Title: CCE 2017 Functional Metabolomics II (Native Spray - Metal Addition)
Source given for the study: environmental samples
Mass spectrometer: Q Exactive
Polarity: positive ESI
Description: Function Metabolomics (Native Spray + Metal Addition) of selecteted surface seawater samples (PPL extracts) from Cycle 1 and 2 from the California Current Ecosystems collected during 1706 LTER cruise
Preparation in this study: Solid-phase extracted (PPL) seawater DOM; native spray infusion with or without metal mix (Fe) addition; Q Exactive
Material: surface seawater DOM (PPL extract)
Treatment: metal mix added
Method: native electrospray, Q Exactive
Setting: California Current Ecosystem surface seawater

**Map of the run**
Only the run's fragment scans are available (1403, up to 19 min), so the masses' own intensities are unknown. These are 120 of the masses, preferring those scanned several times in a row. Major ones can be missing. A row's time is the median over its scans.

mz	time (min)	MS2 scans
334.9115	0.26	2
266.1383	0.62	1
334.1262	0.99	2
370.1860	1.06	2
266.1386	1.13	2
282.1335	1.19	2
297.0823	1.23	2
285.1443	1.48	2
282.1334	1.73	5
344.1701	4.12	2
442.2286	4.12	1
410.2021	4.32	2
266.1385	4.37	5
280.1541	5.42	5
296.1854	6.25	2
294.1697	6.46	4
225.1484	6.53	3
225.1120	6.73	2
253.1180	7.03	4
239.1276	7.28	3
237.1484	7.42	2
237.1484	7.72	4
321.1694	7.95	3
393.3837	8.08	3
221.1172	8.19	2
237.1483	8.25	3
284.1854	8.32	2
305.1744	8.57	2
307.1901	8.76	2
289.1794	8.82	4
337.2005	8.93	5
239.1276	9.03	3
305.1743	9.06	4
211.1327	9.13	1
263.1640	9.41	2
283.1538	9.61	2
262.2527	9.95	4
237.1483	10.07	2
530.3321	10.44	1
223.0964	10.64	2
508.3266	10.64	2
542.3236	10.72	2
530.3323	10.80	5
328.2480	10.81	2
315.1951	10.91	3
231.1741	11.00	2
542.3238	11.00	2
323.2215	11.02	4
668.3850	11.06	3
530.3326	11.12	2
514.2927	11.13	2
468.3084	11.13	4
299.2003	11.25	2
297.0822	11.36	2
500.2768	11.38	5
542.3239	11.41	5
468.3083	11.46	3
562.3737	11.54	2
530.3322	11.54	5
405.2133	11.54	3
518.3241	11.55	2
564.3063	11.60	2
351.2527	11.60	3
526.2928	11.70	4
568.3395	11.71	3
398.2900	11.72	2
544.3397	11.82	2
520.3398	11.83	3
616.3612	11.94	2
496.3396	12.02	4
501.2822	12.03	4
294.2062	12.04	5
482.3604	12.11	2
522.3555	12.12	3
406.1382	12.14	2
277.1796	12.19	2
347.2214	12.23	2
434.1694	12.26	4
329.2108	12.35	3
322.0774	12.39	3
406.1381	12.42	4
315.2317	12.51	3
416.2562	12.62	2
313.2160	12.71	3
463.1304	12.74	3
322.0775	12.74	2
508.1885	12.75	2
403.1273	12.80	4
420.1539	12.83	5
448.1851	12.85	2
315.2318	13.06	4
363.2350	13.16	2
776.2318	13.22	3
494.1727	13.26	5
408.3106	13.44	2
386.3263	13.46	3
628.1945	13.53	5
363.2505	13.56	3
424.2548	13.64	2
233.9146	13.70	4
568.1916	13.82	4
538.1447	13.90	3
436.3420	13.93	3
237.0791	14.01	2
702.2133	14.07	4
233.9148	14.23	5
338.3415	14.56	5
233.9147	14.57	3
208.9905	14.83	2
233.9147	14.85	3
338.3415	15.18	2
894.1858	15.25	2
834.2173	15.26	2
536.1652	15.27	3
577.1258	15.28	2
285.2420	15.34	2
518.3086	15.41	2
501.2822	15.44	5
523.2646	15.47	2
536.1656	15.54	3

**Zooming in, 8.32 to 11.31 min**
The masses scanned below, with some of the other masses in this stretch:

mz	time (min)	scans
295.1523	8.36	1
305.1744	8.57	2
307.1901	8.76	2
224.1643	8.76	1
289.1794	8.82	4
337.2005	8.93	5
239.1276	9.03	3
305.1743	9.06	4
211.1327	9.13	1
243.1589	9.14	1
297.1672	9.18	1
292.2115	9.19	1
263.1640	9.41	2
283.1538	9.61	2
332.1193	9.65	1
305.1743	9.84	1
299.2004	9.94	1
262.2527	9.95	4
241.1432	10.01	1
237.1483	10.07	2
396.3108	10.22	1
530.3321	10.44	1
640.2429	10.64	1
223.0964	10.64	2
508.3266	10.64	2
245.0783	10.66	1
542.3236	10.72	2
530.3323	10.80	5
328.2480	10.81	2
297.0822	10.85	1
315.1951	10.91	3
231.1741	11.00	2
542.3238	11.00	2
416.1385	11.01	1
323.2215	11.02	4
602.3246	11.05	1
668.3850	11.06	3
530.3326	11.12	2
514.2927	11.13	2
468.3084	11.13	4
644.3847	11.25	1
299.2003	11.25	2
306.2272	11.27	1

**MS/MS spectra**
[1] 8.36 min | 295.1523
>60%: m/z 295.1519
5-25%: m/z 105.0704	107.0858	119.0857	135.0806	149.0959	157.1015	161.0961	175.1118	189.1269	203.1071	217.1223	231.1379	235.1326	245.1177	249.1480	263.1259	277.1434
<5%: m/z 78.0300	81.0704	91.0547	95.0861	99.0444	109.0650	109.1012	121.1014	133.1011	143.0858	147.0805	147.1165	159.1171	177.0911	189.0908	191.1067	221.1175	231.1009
Losses from the precursor: H2O to 277.1434, CH4O to 263.1259, CH2O2 to 249.1480, CH2O2 + H2O to 231.1379. C14H24NaO5+; most likely C14H24O5 as [M+Na]+. No structure assigned. Estimated probability 0.79.

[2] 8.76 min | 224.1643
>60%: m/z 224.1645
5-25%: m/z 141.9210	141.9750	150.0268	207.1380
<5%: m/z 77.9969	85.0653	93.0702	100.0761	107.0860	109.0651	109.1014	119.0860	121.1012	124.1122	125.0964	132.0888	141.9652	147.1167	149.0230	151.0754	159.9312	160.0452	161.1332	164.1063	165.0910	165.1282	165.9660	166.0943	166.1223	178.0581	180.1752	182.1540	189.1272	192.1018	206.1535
Losses from the precursor: NH3 to 207.1380, H2O to 206.1535, H2O + NH3 to 189.1272, C2H2O to 182.1540. The ion is C13H22NO2+.

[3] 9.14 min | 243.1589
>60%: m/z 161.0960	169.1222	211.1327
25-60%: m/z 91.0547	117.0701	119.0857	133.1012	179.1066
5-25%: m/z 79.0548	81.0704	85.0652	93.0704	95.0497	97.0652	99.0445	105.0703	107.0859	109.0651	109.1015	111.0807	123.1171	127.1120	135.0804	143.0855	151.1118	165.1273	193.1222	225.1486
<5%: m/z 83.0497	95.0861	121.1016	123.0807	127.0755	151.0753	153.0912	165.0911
Losses from the precursor: H2O to 225.1486, CH4O to 211.1327. C13H23O4+; most likely C13H22O4 as [M+H]+. No structure assigned. A better scan would help confirm this. Estimated probability 0.81.

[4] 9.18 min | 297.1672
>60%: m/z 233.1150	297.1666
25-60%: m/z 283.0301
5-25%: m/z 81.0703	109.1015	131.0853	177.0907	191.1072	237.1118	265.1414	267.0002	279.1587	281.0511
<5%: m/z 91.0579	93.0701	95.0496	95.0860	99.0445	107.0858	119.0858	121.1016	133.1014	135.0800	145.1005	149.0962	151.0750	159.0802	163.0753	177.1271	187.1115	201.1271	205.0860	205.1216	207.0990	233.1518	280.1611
Losses from the precursor: CH4O to 265.1414. Best ion formula, uncertain: C14H26NaO5+. The call may need more than this one scan. Estimated probability 0.71.

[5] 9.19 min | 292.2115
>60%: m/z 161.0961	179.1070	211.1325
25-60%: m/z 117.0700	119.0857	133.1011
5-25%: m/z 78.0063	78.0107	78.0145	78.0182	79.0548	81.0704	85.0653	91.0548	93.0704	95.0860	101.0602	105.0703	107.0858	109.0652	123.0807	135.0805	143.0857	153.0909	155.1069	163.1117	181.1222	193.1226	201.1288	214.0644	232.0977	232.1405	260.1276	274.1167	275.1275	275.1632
Fragments with one fitting formula: 119.0857 C9H11+, 105.0703 C8H9+, 95.0860 C7H11+, 93.0704 C7H9+, 91.0548 C7H7+. Often a marker: 91.0548 (benzyl or tropylium); isomers are possible. Formula: undetermined. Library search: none.

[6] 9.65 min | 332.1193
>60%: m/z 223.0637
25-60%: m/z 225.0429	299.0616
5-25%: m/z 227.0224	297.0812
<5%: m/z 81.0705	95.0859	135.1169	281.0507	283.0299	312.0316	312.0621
Reads as siloxane background ion. Estimated probability 0.95.

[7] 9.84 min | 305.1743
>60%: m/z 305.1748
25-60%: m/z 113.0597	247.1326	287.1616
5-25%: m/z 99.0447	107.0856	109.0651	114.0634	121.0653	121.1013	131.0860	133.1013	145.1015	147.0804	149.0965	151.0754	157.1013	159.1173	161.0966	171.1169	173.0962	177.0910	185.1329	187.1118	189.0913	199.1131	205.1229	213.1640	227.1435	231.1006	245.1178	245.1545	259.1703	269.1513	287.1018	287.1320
Losses from the precursor: CH2O2 to 259.1703, C2H4O2 to 245.1545, C6H10O4 to 159.1173. The ion is C18H25O4+. Estimated probability 0.98.

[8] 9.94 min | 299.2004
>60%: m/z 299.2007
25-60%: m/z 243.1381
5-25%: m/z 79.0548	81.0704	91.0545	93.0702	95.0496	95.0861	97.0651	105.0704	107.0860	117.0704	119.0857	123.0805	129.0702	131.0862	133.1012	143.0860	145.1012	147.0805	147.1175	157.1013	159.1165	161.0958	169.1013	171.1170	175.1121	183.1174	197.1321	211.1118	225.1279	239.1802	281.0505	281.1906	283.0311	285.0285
Losses from the precursor: H2O to 281.1906, C4H8 to 243.1381, C2H4O2 to 239.1802. The ion is C20H27O2+. A better scan would help confirm this. Estimated probability 0.96.

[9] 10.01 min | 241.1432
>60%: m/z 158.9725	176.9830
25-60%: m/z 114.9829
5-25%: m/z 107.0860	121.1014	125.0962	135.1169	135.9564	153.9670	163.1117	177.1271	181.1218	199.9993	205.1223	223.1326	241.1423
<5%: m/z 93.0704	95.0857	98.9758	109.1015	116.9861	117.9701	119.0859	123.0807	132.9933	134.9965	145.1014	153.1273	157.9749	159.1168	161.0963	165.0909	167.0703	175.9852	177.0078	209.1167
Losses from the precursor: H2O to 223.1326, 2 H2O to 205.1223. The ion is C13H21O4+. Another ion of the same compound would help confirm this. Much of the strong signal is not assigned to this ion.

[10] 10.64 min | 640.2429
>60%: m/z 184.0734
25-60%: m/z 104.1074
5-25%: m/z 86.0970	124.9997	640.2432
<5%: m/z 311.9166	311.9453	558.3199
Fragments with one fitting formula: 104.1074 C5H14NO+, 86.0970 C5H12N+. Often a marker: 104.1074 (choline); isomers are possible. Formula: undetermined. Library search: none.

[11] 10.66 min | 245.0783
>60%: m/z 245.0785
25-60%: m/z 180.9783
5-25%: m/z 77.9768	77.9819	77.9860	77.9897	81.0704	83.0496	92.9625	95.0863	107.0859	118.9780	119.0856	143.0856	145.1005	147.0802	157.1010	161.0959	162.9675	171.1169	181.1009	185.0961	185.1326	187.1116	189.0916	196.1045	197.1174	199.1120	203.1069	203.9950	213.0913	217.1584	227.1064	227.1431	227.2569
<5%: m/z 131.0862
Best ion formula, uncertain: C12H14NaO4+. A better scan would help confirm this.

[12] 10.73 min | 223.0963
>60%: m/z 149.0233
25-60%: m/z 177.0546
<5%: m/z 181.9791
Losses from the precursor: C2H6O to 177.0546. [M+H]+ of C12H14O4; best candidate, uncertain: Diethyl phthalate, CCOC(=O)c1ccccc1C(=O)OCC. Estimated probability 0.66.
Ranked candidates for C12H14O4 [M+H]+:
- Diethyl phthalate, CCOC(=O)c1ccccc1C(=O)OCC (0.66)
- Monobutyl phthalate, CCCCOC(=O)c1ccccc1C(=O)O (0.05)
- not listed (0.29)

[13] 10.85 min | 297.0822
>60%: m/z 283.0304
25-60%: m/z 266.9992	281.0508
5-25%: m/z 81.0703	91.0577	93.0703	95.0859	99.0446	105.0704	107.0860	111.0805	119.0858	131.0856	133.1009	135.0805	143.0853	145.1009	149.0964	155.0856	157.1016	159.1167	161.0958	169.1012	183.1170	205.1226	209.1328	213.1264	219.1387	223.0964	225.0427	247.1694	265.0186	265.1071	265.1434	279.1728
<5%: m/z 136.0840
Fragments with one fitting formula: 99.0446 C5H7O2+, 95.0859 C7H11+, 93.0703 C7H9+, 81.0703 C6H9+. Formula: undetermined. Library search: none.

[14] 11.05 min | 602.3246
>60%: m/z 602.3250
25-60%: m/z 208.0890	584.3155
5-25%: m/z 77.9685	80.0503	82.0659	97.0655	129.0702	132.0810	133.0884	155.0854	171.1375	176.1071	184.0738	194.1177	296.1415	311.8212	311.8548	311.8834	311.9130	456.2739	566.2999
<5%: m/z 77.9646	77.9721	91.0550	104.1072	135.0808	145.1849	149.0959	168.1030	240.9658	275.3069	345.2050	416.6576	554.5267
Losses from the precursor: H2O to 584.3155. Fragments with one fitting formula: 132.0810 C9H10N+, 129.0702 C10H9+, 97.0655 C6H9O+, 82.0659 C5H8N+, 80.0503 C5H6N+. Formula: undetermined. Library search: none.

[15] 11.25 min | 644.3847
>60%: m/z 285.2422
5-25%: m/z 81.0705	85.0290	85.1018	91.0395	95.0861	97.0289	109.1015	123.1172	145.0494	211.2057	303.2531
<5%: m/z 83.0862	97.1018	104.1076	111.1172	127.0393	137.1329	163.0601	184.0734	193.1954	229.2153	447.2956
The ion is C29H58NO14+.

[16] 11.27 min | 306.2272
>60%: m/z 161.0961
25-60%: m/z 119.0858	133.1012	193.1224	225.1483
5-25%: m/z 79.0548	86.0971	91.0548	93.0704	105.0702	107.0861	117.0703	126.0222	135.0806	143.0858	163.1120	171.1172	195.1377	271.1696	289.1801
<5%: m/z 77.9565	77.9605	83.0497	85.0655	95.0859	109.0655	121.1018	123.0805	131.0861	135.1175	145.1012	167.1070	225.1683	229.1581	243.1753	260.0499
Best ion formula, uncertain: C15H32NO5+. The call may need more than this one scan. Estimated probability 0.77.

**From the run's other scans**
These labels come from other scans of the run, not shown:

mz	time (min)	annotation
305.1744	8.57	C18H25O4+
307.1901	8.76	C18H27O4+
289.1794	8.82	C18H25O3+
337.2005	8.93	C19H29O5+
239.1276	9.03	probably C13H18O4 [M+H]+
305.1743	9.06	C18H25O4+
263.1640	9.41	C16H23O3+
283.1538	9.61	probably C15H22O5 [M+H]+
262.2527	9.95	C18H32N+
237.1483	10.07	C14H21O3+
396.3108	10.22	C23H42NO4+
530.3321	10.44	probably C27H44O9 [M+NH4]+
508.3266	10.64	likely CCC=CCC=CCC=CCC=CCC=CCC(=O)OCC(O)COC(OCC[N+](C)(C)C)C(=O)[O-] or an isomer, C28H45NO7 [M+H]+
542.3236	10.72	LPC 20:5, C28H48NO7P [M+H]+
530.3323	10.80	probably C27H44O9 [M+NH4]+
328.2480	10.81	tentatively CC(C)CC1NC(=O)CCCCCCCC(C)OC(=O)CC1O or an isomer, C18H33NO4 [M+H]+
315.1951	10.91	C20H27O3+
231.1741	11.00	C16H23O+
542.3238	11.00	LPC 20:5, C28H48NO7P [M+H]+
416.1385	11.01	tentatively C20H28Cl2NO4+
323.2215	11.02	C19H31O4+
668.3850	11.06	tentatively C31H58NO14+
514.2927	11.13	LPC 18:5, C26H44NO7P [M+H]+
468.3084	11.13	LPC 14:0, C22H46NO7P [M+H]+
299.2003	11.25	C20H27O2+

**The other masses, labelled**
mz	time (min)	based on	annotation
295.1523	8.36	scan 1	probably C14H24O5 [M+Na]+
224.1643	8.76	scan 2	probably C13H22NO2+
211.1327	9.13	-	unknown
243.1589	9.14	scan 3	probably C13H22O4 [M+H]+
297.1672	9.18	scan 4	tentatively C14H26NaO5+
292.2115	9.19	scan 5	unknown
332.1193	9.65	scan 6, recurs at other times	probably a siloxane background ion (perhaps background, or a peak's tail)
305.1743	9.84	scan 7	C18H25O4+
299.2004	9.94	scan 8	probably C20H27O2+
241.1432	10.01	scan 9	probably C13H21O4+ (the spectrum may be mixed)
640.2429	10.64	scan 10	unknown
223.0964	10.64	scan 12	tentatively Diethyl phthalate, C12H14O4 [M+H]+, usually a lab contaminant
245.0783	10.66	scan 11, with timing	probably [M+Na]+ of the molecule that gives 223.0964 (tentatively Diethyl phthalate), usually a lab contaminant
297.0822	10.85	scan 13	unknown
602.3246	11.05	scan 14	unknown
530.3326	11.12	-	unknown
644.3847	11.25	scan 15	probably C29H58NO14+
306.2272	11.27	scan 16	tentatively C15H32NO5+

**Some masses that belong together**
- At 10.64 min, 2 masses probably come from one molecule, tentatively Diethyl phthalate (C12H14O4), usually a lab contaminant: 223.0964 [M+H]+ and 245.0783 [M+Na]+.